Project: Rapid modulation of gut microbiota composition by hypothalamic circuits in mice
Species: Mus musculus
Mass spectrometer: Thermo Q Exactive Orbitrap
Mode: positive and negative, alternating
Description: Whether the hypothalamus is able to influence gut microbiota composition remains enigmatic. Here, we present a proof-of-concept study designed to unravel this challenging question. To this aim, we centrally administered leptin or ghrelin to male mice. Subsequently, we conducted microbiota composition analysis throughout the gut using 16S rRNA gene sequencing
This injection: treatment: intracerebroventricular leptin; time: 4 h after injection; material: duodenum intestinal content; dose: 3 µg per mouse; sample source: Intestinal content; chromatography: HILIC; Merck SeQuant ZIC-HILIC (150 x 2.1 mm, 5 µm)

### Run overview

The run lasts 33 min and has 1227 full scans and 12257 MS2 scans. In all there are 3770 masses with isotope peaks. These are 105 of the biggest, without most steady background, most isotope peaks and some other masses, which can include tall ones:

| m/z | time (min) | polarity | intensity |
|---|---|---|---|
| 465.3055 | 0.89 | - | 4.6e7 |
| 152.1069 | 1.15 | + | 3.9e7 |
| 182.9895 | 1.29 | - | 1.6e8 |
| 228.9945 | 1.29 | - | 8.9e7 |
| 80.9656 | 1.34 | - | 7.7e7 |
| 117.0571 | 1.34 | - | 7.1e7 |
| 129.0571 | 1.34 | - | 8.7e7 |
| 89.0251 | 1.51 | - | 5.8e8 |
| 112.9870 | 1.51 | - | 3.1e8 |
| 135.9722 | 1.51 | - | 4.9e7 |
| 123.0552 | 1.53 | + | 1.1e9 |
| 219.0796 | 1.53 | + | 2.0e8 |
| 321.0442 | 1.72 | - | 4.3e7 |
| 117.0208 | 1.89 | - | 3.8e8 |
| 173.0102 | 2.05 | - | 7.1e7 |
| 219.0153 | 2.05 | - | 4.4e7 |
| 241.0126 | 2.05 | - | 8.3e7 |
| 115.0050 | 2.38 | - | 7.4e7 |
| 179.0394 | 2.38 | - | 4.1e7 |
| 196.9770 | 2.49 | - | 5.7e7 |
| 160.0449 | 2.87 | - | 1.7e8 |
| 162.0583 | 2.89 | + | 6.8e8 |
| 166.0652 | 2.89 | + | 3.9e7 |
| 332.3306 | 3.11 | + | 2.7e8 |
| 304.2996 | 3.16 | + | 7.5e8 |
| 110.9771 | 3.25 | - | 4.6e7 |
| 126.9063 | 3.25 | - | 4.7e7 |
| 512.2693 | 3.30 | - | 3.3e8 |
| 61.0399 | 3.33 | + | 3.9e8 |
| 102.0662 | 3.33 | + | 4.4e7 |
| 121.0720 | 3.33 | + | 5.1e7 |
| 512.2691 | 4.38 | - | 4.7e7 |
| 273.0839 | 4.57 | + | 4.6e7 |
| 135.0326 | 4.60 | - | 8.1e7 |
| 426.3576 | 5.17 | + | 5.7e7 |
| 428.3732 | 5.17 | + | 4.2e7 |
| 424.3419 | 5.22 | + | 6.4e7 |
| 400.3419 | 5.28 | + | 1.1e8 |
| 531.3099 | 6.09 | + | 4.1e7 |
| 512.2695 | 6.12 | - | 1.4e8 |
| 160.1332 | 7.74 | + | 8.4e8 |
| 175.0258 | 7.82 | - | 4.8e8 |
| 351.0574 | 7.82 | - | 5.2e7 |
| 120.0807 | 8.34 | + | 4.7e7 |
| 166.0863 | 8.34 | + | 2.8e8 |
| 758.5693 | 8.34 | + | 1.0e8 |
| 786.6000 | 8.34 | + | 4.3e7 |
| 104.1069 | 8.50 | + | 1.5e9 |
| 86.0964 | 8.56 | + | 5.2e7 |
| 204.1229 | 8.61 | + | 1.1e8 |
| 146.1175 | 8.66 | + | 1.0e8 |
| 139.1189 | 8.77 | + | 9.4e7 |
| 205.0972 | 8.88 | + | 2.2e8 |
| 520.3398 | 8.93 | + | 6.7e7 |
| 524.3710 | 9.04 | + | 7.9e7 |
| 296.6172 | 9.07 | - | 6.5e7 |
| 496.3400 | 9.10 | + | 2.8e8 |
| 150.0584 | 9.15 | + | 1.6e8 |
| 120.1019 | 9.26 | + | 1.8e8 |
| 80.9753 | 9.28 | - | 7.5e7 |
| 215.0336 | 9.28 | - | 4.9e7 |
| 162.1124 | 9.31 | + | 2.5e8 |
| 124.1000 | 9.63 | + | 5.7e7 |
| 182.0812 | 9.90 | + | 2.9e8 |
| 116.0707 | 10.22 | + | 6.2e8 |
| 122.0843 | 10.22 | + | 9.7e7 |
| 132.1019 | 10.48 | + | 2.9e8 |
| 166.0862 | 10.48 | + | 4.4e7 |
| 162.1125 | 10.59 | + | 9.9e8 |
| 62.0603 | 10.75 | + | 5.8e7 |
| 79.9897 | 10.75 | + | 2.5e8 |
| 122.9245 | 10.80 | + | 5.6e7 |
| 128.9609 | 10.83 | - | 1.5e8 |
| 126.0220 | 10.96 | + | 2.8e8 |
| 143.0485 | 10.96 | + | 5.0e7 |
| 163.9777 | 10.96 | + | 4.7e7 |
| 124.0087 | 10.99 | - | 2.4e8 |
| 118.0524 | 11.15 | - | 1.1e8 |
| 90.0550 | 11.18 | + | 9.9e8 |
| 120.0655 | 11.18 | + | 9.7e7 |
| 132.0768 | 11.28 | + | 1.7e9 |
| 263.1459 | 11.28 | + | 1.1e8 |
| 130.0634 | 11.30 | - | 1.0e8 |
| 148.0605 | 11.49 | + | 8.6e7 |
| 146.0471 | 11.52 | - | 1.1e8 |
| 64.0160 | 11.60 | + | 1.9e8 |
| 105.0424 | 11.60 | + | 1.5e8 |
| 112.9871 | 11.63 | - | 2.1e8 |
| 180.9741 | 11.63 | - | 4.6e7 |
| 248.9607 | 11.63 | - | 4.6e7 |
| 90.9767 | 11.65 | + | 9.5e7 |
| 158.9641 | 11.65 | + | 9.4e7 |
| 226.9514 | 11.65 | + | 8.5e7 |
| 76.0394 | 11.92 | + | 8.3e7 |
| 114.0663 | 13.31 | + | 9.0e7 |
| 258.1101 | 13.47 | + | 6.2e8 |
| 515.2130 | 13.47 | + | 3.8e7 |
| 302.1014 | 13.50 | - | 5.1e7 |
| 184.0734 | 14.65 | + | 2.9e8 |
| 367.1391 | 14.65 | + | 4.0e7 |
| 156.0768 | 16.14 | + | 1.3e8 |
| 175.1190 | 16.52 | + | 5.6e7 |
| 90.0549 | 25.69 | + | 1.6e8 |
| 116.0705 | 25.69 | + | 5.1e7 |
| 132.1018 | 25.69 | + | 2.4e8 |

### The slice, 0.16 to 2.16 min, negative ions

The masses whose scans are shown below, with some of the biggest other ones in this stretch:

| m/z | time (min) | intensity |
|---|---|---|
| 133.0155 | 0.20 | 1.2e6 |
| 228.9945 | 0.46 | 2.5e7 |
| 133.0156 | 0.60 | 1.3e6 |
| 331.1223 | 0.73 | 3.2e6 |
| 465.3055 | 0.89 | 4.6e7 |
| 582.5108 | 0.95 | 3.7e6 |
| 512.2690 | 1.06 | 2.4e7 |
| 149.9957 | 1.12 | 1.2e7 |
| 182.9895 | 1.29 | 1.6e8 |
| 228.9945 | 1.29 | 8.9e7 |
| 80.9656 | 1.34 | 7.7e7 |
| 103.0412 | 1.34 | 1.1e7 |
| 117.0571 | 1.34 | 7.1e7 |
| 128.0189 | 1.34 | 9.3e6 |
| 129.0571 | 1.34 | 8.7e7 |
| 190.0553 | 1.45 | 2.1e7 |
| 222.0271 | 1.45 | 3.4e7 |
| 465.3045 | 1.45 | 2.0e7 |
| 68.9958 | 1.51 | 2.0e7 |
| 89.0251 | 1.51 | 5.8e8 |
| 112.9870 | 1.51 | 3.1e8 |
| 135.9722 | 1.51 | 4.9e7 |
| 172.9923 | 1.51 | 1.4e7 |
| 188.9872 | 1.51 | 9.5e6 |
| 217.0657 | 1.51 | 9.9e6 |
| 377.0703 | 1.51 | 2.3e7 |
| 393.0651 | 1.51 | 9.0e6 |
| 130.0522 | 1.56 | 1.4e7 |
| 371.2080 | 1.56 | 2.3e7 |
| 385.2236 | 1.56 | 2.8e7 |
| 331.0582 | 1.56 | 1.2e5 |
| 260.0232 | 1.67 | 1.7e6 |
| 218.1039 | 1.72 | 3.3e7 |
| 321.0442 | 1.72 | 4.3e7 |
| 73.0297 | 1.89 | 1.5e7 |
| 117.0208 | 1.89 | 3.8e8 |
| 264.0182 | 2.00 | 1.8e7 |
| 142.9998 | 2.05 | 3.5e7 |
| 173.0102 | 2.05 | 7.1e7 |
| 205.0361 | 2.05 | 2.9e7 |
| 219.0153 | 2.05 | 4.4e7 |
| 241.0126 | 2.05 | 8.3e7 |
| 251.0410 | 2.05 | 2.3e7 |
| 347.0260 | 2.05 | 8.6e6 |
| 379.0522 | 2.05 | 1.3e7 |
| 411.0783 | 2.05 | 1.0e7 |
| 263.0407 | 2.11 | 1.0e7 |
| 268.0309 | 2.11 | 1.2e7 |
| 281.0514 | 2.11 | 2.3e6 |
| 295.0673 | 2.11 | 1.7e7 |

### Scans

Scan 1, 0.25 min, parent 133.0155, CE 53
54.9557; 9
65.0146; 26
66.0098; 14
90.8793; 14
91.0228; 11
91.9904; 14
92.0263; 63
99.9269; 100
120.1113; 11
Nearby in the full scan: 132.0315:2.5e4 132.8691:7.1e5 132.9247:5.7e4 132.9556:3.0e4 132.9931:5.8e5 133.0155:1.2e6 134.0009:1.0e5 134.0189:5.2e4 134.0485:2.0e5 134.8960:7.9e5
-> Tentative composition C5HN4O-. Much of the strong signal is not assigned to this ion. The spectrum may be mixed.

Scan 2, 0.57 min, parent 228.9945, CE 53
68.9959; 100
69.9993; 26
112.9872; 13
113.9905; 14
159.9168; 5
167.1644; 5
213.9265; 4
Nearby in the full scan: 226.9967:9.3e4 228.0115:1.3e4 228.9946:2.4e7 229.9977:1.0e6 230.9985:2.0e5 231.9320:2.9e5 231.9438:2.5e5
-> Composition C4H3F6O4-; not identified further. Confidence 0.97. Class: Organooxygen compounds. This scan alone may not settle the call.

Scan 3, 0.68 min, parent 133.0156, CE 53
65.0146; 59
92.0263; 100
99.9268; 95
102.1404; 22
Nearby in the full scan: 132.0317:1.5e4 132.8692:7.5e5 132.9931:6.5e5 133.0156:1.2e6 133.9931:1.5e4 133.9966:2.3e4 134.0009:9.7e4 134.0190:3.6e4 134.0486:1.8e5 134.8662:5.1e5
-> Tentative composition C5HN4O-. Much of the strong signal is not assigned to this ion. The spectrum may be mixed.

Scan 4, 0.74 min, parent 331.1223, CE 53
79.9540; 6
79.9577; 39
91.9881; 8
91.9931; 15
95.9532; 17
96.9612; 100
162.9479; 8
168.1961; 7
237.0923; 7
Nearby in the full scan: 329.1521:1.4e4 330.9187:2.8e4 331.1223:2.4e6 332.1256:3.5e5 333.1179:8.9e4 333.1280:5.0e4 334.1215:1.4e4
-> Composition C15H23O6S-; not identified further. This scan alone may not settle the call.

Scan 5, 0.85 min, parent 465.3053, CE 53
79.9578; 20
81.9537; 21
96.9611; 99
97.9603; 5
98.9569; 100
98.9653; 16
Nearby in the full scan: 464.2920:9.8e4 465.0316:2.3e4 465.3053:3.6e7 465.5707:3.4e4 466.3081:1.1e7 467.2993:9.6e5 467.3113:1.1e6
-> Tentative composition C27H45O4S-. Much of the strong signal is not assigned to this ion.

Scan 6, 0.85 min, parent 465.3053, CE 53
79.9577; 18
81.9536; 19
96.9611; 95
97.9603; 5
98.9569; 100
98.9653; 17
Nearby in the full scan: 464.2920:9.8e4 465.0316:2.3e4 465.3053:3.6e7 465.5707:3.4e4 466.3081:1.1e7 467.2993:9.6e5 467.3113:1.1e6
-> Tentative composition C27H45O4S-. Much of the strong signal is not assigned to this ion.

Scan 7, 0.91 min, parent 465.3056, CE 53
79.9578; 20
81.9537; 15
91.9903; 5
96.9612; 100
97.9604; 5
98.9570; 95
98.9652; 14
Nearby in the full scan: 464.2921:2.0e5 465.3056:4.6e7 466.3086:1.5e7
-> Tentatively cholesterol sulfate, CC(C)CCCC(C)C1CCC2C3CC=C4CC(OS(=O)(=O)O)CCC4(C)C3CCC12C (C27H46O4S, [M-H]-). Much of the strong signal is not assigned to this ion.

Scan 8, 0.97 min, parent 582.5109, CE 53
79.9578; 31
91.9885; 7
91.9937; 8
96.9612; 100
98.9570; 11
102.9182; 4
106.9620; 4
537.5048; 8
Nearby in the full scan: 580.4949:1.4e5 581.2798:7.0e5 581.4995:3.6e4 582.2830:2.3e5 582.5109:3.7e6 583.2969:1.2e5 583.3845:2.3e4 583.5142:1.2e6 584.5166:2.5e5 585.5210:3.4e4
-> Likely inorganic or metal-containing ion. Confidence 0.80.

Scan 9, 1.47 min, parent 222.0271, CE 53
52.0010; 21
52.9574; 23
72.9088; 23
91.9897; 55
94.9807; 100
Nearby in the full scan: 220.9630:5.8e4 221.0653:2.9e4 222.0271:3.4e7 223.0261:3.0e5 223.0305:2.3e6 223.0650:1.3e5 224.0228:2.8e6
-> Likely inorganic or metal-containing ion. Confidence 0.65.

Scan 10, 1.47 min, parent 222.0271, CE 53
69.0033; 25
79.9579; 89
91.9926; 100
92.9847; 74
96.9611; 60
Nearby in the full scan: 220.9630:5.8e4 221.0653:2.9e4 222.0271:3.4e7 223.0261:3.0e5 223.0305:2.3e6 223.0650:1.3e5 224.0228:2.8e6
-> Likely inorganic or metal-containing ion. Confidence 0.80.

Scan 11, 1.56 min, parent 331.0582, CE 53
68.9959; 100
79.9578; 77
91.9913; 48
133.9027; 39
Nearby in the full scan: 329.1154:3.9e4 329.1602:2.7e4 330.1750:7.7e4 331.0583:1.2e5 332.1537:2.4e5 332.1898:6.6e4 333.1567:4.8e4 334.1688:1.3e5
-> Ion C10H14F3N2O5S-, likely [M+CF3COO]- of C8H14N2O3S; structure open. Confidence 0.92. Class: Carboxylic acids and derivatives. This ion alone may not settle the call.

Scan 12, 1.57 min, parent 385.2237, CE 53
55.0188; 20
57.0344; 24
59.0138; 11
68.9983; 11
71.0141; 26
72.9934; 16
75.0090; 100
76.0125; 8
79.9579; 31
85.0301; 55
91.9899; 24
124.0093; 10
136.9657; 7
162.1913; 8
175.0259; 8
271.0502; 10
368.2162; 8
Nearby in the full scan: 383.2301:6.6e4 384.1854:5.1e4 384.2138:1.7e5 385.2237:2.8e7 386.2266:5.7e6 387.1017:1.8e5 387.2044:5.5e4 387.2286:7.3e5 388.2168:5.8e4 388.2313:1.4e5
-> Assigned ions: 85.0301 C4H5O2-, 75.0090 C2H3O3-, 72.9934 C2HO3-, 71.0141 C3H3O2-, 57.0344 C3H5O-, 55.0188 C3H3O-. Tentative composition C20H33O7-. Confidence 0.67.

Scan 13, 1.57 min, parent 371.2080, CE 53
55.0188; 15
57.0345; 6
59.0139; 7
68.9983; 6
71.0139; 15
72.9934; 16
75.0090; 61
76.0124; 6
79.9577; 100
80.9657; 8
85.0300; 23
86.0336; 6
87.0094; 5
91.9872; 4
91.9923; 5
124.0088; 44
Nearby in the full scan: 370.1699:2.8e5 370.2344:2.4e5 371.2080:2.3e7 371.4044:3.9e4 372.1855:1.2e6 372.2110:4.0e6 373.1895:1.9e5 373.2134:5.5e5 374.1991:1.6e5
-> Tentative composition C19H31O7-. This scan alone may not settle the call. Much of the strong signal is not assigned to this ion.

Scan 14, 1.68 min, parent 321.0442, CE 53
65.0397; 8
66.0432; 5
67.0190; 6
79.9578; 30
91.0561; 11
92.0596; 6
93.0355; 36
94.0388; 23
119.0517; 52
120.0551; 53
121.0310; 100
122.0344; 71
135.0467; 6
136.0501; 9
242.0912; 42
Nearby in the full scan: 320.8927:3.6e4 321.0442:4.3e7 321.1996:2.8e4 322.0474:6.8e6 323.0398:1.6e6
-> Peaks explained: 93.0355 C6H5O-, 91.0561 C7H7-, 67.0190 C4H3O-, 65.0397 C5H5-. Ion C15H13O6S-, likely [M-H]- of C15H14O6S; structure open.

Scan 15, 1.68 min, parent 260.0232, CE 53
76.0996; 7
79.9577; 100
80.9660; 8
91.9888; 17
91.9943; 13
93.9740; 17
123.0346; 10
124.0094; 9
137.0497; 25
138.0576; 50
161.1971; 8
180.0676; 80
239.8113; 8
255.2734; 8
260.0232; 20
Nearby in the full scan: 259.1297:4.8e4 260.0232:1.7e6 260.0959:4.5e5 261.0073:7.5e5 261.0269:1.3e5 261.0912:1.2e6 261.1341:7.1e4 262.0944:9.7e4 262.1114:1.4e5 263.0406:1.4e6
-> Assigned product ions: 180.0676 C9H10NO3-, 80.9660 HO3S-. Ion C9H10NO6S-, likely [M-H]- of C9H11NO6S; structure open. Confidence 0.98. Class: Organic sulfuric acids and derivatives.

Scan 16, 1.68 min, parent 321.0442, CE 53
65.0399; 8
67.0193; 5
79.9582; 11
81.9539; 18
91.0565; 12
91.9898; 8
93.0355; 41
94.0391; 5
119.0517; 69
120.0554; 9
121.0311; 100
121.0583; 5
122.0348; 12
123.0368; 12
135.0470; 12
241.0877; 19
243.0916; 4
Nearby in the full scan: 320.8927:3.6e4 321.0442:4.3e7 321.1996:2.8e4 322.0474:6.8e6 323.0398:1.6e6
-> Losses from the precursor: SO3 to 241.0877. Tentative composition C15H13O6S-. This scan alone may not settle the call. Much of the strong signal is not assigned to this ion.

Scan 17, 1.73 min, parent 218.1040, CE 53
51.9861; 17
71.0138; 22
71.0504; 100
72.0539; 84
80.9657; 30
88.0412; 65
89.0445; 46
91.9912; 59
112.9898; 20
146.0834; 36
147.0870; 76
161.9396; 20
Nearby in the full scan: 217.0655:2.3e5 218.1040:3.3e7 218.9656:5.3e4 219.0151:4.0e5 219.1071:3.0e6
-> Peaks explained: 146.0834 C6H12NO3-, 88.0412 C3H6NO2-, 71.0504 C4H7O-, 71.0138 C3H3O2-. [M-H]- of C9H17NO5, probably pantothenic acid, CC(C)(CO)C(O)C(=O)NCCC(=O)O.

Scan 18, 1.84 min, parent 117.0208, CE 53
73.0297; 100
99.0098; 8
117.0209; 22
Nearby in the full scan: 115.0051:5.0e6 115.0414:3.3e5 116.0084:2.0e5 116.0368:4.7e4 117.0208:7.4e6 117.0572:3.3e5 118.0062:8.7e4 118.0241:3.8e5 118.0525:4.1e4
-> Likely inorganic or metal-containing ion. This scan alone may not settle the call. Confidence 0.78.

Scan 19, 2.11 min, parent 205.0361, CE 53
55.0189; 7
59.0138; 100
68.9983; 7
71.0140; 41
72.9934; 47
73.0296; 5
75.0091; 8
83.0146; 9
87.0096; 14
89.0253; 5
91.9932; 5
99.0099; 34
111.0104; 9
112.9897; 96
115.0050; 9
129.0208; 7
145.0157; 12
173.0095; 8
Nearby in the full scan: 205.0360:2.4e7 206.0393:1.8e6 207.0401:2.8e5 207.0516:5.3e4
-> Fragment formulas: 87.0096 C3H3O3-, 72.9934 C2HO3-, 71.0140 C3H3O2-, 59.0138 C2H3O2-. Composition C7H9O7-; not identified further. Confidence 1.00.

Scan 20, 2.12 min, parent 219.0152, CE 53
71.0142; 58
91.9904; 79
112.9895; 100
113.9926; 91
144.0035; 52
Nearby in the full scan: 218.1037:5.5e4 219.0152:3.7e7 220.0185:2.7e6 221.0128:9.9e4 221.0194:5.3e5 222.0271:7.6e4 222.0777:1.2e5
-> Tentative composition C7H7O8-. This ion alone may not settle the call.

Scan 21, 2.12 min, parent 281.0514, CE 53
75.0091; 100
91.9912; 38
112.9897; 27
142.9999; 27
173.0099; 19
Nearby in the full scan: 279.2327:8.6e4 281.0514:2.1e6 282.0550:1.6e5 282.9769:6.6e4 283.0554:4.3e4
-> Composition C9H13O10-; not identified further. This ion alone may not settle the call. Confidence 0.94.

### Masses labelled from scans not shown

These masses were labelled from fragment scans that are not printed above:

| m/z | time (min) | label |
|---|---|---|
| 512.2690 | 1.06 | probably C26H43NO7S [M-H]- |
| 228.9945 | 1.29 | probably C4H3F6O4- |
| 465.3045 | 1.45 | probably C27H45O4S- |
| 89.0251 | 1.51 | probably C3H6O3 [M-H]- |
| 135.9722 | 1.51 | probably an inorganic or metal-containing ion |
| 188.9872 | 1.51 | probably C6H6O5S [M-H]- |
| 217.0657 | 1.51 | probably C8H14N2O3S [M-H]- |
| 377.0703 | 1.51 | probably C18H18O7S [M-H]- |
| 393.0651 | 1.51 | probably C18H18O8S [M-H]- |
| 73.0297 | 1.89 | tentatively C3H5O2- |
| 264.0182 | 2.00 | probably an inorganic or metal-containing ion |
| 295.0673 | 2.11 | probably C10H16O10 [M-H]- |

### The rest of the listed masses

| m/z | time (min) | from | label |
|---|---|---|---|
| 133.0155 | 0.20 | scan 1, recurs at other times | tentatively C5HN4O- (the spectrum may be mixed) (perhaps background, or a peak's tail) |
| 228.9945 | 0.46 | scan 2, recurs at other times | probably C4H3F6O4- (perhaps background, or a peak's tail) |
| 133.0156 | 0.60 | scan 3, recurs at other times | tentatively C5HN4O- (the spectrum may be mixed) (perhaps background, or a peak's tail) |
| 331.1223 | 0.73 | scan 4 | probably C15H23O6S- |
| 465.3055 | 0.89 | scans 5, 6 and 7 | tentatively cholesterol sulfate, C27H46O4S [M-H]- (the spectrum may be mixed) |
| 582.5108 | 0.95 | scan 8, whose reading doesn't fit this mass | unknown |
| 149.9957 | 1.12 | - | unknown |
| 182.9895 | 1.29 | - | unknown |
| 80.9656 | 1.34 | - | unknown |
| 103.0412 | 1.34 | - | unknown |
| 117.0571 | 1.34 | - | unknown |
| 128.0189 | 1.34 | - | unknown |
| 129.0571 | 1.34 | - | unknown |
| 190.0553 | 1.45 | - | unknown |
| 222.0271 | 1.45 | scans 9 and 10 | probably an inorganic or metal-containing ion |
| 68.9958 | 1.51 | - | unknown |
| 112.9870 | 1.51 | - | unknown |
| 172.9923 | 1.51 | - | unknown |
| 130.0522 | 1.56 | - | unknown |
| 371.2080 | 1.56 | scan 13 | tentatively C19H31O7- (the spectrum may be mixed) |
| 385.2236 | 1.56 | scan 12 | tentatively C20H33O7- |
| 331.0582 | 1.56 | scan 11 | probably C8H14N2O3S [M+CF3COO]- |
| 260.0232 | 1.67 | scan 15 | probably C9H11NO6S [M-H]- |
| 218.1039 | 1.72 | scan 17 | likely pantothenic acid, C9H17NO5 [M-H]- |
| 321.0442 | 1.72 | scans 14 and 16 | probably C15H14O6S [M-H]- |
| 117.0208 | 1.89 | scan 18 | probably an inorganic or metal-containing ion |
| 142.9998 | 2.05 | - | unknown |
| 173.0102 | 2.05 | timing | probably [M-H]- of the molecule that gives 219.0153 (tentatively C6H6O6) |
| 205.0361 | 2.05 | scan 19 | C7H9O7-, which with 251.0410, 241.0126 and 411.0783 fits [M-H]- of C7H10O7 |
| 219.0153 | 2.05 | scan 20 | tentatively C7H7O8-, which with 173.0102 and 347.0260 fits [M+HCOO]- of C6H6O6 |
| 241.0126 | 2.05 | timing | probably [M+Cl]- of the molecule that gives 205.0361 (C7H10O7) |
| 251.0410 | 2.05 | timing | probably [M+HCOO]- of the molecule that gives 205.0361 (C7H10O7) |
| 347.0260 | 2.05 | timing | probably [2M-H]- of the molecule that gives 219.0153 (tentatively C6H6O6) |
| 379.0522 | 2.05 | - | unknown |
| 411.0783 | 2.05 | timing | probably [2M-H]- of the molecule that gives 205.0361 (C7H10O7) |
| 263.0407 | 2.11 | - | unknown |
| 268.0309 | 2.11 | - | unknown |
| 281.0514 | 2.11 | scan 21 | probably C9H13O10- |

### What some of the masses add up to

- At 2.05 min, 3 masses probably come from one molecule, C6H6O6: 219.0153 [M+HCOO]-, 173.0102 [M-H]- and 347.0260 [2M-H]-.
- At 2.05 min, 4 masses probably come from one molecule, C7H10O7: 205.0361 [M-H]-, 251.0410 [M+HCOO]-, 241.0126 [M+Cl]- and 411.0783 [2M-H]-.